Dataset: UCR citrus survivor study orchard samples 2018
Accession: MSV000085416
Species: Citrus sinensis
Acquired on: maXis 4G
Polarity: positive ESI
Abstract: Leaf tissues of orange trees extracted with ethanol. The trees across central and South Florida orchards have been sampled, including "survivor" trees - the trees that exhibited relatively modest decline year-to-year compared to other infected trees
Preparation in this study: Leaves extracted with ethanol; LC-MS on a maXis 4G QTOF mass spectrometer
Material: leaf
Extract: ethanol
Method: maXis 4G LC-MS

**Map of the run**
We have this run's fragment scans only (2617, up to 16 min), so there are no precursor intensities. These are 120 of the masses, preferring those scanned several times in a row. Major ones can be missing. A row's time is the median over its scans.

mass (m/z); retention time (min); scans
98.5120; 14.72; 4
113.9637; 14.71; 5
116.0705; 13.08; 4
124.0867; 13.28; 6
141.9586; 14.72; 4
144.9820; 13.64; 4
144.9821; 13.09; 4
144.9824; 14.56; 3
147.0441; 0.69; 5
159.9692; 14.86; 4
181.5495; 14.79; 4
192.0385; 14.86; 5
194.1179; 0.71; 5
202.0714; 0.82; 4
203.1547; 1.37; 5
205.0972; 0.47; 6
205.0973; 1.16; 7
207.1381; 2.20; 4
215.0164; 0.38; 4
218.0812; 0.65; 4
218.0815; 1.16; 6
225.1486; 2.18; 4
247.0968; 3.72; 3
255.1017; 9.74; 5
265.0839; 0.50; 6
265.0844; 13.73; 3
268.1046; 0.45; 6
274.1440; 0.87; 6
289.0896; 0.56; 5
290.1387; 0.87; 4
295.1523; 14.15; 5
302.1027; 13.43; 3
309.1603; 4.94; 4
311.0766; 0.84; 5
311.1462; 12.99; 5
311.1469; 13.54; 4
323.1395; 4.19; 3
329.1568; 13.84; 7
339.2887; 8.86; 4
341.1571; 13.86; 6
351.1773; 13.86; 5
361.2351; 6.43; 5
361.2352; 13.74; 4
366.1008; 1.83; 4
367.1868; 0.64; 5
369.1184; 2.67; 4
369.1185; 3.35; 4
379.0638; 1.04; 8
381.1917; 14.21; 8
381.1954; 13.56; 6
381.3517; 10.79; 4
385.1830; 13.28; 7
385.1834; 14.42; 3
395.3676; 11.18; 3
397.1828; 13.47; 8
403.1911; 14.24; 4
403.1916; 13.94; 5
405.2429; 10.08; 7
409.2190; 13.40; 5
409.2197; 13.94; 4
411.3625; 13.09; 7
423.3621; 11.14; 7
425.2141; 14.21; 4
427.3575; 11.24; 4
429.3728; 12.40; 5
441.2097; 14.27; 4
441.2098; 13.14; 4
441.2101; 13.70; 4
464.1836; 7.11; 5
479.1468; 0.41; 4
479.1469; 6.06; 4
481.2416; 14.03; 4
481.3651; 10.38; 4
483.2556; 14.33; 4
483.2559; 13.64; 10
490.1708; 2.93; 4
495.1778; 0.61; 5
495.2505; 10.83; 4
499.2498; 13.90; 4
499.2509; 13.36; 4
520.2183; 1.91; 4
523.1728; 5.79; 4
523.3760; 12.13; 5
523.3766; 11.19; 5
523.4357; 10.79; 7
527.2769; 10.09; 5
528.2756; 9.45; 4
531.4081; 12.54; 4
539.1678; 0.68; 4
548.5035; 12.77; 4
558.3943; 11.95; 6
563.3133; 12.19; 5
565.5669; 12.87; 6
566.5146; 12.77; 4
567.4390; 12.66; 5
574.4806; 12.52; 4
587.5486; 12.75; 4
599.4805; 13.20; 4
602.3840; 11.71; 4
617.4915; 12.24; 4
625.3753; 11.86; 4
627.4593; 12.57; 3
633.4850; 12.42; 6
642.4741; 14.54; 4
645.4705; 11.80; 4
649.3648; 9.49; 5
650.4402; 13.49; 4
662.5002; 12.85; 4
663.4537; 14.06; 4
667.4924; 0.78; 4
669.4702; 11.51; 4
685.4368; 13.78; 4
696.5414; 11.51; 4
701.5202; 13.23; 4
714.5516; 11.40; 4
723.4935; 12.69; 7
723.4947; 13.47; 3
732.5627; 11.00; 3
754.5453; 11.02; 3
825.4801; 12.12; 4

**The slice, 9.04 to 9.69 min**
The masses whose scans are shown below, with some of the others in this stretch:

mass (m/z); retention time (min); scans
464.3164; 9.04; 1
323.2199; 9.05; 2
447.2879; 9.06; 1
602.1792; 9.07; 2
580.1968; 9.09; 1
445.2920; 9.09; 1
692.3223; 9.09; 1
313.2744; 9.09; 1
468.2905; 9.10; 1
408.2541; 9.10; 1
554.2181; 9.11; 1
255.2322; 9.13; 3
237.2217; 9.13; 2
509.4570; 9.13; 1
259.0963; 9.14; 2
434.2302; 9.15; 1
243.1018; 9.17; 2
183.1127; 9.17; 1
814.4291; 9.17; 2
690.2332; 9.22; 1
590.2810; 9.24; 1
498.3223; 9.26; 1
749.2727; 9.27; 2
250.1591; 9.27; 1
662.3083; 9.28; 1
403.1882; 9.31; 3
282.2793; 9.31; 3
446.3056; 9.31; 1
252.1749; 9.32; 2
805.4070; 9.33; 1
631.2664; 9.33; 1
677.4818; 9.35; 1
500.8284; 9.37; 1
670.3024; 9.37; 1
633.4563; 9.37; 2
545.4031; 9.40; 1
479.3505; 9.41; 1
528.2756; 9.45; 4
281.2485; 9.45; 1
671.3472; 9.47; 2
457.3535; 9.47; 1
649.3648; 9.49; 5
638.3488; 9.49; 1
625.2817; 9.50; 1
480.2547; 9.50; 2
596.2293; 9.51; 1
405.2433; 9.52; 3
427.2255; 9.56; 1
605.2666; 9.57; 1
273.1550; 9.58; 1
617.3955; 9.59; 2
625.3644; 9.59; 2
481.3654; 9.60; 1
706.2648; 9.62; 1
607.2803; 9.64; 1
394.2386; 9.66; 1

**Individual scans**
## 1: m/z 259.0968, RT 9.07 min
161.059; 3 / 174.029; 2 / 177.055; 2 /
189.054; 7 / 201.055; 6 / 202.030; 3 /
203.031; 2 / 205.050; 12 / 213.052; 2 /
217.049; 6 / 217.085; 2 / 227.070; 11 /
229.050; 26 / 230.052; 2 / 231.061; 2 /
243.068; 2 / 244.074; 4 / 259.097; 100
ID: Ion formula C15H15O4+; adduct and structure open. (p = 1.00). Likely class: Coumarins and derivatives.
Peak formulas, by exact mass:
  259.097 = C15H15O4+ (precursor)
  244.074 = C14H12O4+•
  229.050 = C13H9O4+ (C2H6 lost)
  227.070 = C14H11O3+ (CH4O lost)
  217.085 = C13H13O3+ (C2H2O lost)
  217.049 = C12H9O4+ (C3H6 lost)
  205.050 = C11H9O4+ (C4H6 lost)
  201.055 = C12H9O3+ (C3H6O lost)
  189.054 = C11H9O3+ (C4H6O lost)
  177.055 = C10H9O3+ (C5H6O lost)
  161.059 = C10H9O2+ (C5H6O2 lost)

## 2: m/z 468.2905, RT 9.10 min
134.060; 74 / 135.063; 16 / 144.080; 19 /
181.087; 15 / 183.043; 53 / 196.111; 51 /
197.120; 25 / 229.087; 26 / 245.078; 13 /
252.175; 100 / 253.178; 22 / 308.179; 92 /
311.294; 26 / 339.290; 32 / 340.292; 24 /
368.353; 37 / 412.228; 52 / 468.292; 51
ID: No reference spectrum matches. Formula: undetermined. Neutral losses: C4H8 to 412.228.

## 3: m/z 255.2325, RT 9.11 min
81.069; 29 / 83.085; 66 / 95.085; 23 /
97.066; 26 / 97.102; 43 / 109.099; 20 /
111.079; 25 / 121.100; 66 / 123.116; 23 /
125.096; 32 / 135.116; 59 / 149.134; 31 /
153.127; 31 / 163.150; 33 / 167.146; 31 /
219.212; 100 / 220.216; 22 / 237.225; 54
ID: Ion formula C16H31O2+; adduct and structure open. (p = 1.00).
Peak formulas, by exact mass:
  219.212 = C16H27+ (2 H2O lost)
  153.127 = C10H17O+ (C6H14O lost)
  135.116 = C10H15+
  125.096 = C8H13O+ (C8H18O lost)
  123.116 = C9H15+ (C7H16O2 lost)
  121.100 = C9H13+
  97.102 = C7H13+ (C9H18O2 lost)
  97.066 = C6H9O+ (C10H22O lost)
  95.085 = C7H11+ (C9H20O2 lost)
  83.085 = C6H11+ (C10H20O2 lost)
  81.069 = C6H9+ (C10H22O2 lost)

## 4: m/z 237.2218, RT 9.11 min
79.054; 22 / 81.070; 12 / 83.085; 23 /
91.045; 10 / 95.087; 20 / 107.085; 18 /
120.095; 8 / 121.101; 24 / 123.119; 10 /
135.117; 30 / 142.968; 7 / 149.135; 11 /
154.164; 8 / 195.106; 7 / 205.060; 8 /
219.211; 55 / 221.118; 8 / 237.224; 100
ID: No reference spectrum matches. Formula candidates: C16H29O+, score 0.95. If C16H29O+: assigned ions: 219.211 C16H27+, 135.117 C10H15+, 121.101 C9H13+, 107.085 C8H11+, 83.085 C6H11+, 81.070 C6H9+, 79.054 C6H7+. Neutral losses: H2O to 219.211.

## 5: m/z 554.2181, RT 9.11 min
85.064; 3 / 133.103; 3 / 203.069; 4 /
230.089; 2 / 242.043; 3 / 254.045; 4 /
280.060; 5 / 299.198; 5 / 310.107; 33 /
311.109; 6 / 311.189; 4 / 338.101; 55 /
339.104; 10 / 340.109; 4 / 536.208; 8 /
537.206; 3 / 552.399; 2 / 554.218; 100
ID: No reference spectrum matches. Formula candidates: C28H37NNaO7S+, score 0.35. Neutral losses: H2O to 536.208.

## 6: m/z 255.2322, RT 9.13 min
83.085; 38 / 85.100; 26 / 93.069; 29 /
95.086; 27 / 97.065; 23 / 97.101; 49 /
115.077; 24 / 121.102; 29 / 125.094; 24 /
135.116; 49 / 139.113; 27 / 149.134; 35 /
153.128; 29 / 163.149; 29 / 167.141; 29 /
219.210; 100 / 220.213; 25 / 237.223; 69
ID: Ion formula C16H31O2+; adduct and structure open. (p = 1.00).
Peak formulas, by exact mass:
  219.210 = C16H27+ (2 H2O lost)
  153.128 = C10H17O+ (C6H14O lost)
  135.116 = C10H15+
  121.102 = C9H13+
  97.101 = C7H13+ (C9H18O2 lost)
  97.065 = C6H9O+ (C10H22O lost)
  95.086 = C7H11+ (C9H20O2 lost)
  93.069 = C7H9+
  85.100 = C6H13+ (C10H18O2 lost)
  83.085 = C6H11+ (C10H20O2 lost)

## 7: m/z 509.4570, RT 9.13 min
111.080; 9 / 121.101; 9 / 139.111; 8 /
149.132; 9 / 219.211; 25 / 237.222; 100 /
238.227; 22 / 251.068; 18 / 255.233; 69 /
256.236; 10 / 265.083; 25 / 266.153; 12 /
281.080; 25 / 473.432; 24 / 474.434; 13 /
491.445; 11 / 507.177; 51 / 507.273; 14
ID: Ion formula C32H61O4+; adduct and structure open. (p = 1.00).
Peak formulas, by exact mass:
  491.445 = C32H59O3+ (H2O lost)
  473.432 = C32H57O2+ (2 H2O lost)
  255.233 = C16H31O2+
  237.222 = C16H29O+
  219.211 = C16H27+
  149.132 = C11H17+
  139.111 = C9H15O+
  121.101 = C9H13+
  111.080 = C7H11O+

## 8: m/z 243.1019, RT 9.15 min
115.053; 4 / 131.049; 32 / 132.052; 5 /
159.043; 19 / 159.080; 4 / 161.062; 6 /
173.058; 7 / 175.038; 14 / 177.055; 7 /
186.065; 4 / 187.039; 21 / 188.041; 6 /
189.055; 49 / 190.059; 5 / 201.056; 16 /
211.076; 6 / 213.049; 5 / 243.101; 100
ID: Ion formula C15H15O3+; adduct and structure open. (p = 1.00).
Peak formulas, by exact mass:
  243.101 = C15H15O3+ (precursor)
  211.076 = C14H11O2+ (CH4O lost)
  189.055 = C11H9O3+ (C4H6 lost)
  187.039 = C11H7O3+ (C4H8 lost)
  177.055 = C10H9O3+ (C5H6 lost)
  173.058 = C11H9O2+ (C4H6O lost)
  159.080 = C11H11O+ (C4H4O2 lost)
  159.043 = C10H7O2+ (C5H8O lost)
  131.049 = C9H7O+ (C6H8O2 lost)

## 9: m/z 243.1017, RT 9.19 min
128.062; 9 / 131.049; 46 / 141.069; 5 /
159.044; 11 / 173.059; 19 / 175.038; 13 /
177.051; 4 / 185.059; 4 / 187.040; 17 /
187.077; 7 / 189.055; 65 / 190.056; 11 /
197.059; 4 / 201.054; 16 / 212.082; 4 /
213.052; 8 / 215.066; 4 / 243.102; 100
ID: Ion formula C15H15O3+; adduct and structure open. (p = 1.00).
Peak formulas, by exact mass:
  243.102 = C15H15O3+ (precursor)
  201.054 = C12H9O3+ (C3H6 lost)
  197.059 = C13H9O2+ (C2H6O lost)
  189.055 = C11H9O3+ (C4H6 lost)
  187.040 = C11H7O3+ (C4H8 lost)
  185.059 = C12H9O2+ (C3H6O lost)
  175.038 = C10H7O3+ (C5H8 lost)
  173.059 = C11H9O2+ (C4H6O lost)
  159.044 = C10H7O2+ (C5H8O lost)
  131.049 = C9H7O+ (C6H8O2 lost)
  128.062 = C10H8+•

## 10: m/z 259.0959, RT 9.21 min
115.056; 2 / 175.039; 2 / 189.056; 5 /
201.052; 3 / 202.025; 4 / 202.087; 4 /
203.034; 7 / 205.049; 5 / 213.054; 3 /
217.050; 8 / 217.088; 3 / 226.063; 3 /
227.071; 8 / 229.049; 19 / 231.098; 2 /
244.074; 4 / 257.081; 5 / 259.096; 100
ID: C15H15O4+; most likely C15H14O4 as [M+H]+. No structure assigned. (p = 0.87).
Ranked candidates for C15H14O4 [M+H]+:
  Xanthoxyletin, COc1c2c(cc3oc(=O)ccc13)OC(C)(C)C=C2 (24%)
  5-Methoxyseselin, COc1cc2c(c3oc(=O)ccc13)C=CC(C)(C)O2 (7%)
  not listed (69%)
Peak formulas, by exact mass:
  259.096 = C15H15O4+ (precursor)
  244.074 = C14H12O4+•
  229.049 = C13H9O4+ (C2H6 lost)
  227.071 = C14H11O3+ (CH4O lost)
  226.063 = C14H10O3+•
  217.050 = C12H9O4+ (C3H6 lost)
  213.054 = C13H9O3+ (C2H6O lost)
  205.049 = C11H9O4+ (C4H6 lost)
  203.034 = C11H7O4+ (C4H8 lost)
  202.025 = C11H6O4+•
  189.056 = C11H9O3+ (C4H6O lost)
  175.039 = C10H7O3+ (C5H8O lost)

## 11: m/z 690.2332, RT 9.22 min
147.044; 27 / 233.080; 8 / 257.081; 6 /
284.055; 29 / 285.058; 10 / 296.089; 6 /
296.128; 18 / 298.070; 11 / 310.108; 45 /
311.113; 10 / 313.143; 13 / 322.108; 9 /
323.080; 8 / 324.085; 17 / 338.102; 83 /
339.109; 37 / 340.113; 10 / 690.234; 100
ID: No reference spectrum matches. Formula candidates: C40H36NO10+, score 0.20.

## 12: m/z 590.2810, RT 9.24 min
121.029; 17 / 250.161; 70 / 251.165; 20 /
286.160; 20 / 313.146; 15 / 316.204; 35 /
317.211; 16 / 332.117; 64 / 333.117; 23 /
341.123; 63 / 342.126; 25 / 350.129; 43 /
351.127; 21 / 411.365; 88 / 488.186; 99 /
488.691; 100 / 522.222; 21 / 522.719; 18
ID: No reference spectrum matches. Formula: undetermined.

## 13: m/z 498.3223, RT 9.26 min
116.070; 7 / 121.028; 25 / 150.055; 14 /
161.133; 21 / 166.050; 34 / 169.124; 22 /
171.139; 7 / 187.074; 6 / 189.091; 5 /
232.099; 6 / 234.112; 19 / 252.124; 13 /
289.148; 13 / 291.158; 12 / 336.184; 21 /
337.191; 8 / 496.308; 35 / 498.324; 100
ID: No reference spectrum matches. Formula candidates: C27H48NO5S+, score 0.14. Fragments with one fitting formula: 171.139 C10H19O2+, 161.133 C12H17+, 116.070 C5H10NO2+.

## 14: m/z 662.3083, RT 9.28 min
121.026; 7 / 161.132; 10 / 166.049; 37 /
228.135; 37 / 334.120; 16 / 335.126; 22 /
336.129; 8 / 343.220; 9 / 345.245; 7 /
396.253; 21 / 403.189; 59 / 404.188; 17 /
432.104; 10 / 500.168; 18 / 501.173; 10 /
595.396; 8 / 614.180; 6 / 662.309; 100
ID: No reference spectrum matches. Formula: undetermined. Fragments with one fitting formula: 161.132 C12H17+.

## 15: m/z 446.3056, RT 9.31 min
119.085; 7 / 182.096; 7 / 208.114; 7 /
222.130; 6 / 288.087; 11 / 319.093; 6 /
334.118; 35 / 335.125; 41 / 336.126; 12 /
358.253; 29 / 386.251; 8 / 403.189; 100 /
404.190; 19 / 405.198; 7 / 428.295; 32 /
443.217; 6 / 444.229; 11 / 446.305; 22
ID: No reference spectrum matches. Formula: undetermined. Neutral losses: H2O to 428.295. Fragments with one fitting formula: 119.085 C9H11+.

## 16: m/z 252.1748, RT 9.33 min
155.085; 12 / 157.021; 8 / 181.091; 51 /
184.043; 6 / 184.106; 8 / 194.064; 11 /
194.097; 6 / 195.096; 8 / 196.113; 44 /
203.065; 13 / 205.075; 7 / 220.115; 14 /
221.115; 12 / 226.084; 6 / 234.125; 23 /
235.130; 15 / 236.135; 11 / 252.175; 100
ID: Ion formula C18H22N+; adduct and structure open. A better scan would help confirm this.

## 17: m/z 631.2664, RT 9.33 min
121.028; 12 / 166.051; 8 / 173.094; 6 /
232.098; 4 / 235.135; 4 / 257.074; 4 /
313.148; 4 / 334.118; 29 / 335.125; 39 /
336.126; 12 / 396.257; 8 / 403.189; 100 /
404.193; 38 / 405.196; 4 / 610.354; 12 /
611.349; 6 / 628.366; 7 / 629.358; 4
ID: C38H40NaO7+; most likely C38H40O7 as [M+Na]+. No structure assigned. (p = 0.77).
Ranked candidates for C38H40O7 [M+Na]+:
  C=CC(C)(C)c1cc2c(OC3CC(C)(C)Oc4ccc5ccc(=O)oc5c43)c3c(c(C(C)(C)C=C)c2oc1=O)OC(C)(C)C=C3 (in silico) (14%)
  not listed (86%)
Peak formulas, by exact mass:
  335.125 = C19H20NaO4+
  173.094 = C10H14NaO+
  121.028 = C7H5O2+

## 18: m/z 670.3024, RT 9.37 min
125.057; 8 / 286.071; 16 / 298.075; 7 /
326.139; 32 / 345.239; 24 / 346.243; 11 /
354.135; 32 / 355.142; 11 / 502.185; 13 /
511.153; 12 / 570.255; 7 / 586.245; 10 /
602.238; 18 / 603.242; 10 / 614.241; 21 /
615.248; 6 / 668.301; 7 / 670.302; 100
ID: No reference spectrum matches. Formula: undetermined. Neutral losses: C4H8 to 614.241, C5H8 to 602.238.

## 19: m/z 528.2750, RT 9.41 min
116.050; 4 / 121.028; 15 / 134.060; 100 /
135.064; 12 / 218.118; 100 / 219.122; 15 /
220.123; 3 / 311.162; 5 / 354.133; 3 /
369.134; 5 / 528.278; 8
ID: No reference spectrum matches. Formula candidates: C33H38NO5+, score 0.39.

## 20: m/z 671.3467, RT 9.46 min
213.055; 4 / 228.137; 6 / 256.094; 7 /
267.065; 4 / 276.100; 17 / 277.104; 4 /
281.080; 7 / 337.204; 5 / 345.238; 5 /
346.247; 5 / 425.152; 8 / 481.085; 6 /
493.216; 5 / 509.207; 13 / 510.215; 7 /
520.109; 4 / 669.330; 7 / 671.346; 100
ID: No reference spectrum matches. Formula candidates: C41H48N2NaO5+, score 0.23.

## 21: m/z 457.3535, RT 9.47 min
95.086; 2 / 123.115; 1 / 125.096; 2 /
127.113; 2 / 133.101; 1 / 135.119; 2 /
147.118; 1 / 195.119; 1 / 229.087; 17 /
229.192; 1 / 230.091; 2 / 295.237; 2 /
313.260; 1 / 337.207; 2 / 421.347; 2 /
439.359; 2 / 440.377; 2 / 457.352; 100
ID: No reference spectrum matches. Formula: undetermined. Fragments with one fitting formula: 133.101 C10H13+, 125.096 C8H13O+, 95.086 C7H11+.

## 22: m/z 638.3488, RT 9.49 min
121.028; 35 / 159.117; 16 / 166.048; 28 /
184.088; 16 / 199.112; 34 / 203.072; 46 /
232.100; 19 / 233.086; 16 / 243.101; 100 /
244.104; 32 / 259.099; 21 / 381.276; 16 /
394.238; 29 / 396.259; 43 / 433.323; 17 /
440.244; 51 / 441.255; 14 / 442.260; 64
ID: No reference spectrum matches. Formula: undetermined. Fragments with one fitting formula: 159.117 C12H15+.

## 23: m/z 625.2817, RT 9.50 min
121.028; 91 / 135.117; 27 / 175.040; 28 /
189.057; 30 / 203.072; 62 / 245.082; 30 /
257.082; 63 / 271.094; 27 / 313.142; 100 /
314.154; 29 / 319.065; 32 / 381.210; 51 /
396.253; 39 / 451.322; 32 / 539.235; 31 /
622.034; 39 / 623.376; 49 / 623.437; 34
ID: Ion formula C38H41O8+; adduct and structure open. A better scan would help confirm this.

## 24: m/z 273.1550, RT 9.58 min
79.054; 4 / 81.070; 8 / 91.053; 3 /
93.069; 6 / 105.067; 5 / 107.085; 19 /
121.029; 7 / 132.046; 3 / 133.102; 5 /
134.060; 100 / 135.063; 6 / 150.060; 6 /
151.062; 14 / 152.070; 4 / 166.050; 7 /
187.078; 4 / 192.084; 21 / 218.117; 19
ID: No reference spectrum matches. Formula candidates: C11H21N4O4+, score 0.11. Fragments with one fitting formula: 93.069 C7H9+.

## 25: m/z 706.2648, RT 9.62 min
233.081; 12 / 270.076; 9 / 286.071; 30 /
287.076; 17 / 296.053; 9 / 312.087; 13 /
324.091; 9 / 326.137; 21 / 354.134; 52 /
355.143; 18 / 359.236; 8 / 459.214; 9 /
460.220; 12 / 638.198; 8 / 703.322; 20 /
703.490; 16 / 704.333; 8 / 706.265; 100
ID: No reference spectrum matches. Formula candidates: C41H40NO10+, score 0.21.

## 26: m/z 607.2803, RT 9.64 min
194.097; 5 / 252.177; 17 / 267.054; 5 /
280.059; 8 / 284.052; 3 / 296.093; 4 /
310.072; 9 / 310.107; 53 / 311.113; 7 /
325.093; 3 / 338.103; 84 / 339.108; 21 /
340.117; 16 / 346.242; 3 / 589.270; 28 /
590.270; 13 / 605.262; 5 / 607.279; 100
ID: Ion formula probably C37H39N2O6+. (p = 0.74).
Peak formulas, by exact mass:
  607.279 = C37H39N2O6+ (precursor)
  589.270 = C37H37N2O5+ (H2O lost)
  340.117 = C19H18NO5+
  338.103 = C19H16NO5+
  310.107 = C18H16NO4+
  310.072 = C17H12NO5+
  296.093 = C17H14NO4+
  280.059 = C16H10NO4+
  194.097 = C14H12N+

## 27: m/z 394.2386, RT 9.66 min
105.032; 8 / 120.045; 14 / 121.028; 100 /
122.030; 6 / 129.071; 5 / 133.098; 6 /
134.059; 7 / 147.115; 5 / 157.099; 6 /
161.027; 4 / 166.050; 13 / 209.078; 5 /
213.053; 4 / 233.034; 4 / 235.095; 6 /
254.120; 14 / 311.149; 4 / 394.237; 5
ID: Ion formula probably C25H32NO3+. (p = 0.62).
Peak formulas, by exact mass:
  394.237 = C25H32NO3+ (precursor)
  166.050 = C8H8NO3+
  134.059 = C8H8NO+
  129.071 = C10H9+
  121.028 = C7H5O2+
  120.045 = C7H6NO+

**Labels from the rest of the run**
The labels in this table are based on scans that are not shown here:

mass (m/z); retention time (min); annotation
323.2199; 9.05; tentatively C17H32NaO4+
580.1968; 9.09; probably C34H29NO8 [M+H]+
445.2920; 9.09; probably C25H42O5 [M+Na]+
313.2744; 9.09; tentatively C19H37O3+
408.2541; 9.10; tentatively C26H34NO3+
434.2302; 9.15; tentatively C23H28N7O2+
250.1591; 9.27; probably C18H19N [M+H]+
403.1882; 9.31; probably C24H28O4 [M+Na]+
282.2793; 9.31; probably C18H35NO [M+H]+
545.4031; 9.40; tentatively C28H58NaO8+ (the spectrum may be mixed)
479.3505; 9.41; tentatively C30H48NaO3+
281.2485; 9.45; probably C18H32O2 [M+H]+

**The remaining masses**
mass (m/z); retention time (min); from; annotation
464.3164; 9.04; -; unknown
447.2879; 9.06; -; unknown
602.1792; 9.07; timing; probably [M+Na]+ of the molecule that gives 580.1968 (C34H29NO8)
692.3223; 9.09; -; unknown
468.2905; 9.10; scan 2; unknown
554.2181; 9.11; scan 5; unknown
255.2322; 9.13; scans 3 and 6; C16H31O2+
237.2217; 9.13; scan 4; unknown
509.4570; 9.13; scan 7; C32H61O4+
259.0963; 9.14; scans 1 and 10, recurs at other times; probably C15H14O4 [M+H]+ (perhaps background, or a peak's tail)
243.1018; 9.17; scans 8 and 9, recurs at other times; C15H15O3+ (perhaps background, or a peak's tail)
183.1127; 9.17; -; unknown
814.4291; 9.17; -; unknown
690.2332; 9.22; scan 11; unknown
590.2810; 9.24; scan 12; unknown
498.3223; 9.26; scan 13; unknown
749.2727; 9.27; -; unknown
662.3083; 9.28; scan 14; unknown
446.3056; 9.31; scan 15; unknown
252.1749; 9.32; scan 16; probably C18H22N+
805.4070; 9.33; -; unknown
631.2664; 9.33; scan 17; probably C38H40O7 [M+Na]+
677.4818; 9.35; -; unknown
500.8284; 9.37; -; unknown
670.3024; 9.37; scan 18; unknown
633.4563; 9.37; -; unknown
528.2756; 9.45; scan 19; unknown
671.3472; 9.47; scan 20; unknown
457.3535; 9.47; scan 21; unknown
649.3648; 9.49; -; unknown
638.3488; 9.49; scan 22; unknown
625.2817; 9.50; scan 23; probably C38H41O8+
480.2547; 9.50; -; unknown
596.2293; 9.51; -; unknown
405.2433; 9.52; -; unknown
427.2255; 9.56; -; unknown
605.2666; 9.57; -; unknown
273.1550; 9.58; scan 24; unknown
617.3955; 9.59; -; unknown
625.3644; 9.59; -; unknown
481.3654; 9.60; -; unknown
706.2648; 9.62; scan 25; unknown
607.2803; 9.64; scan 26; tentatively C37H39N2O6+
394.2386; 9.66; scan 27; tentatively C25H32NO3+

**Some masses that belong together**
- At 9.09 min, 2 masses probably come from one molecule, C34H29NO8: 580.1968 [M+H]+ and 602.1792 [M+Na]+.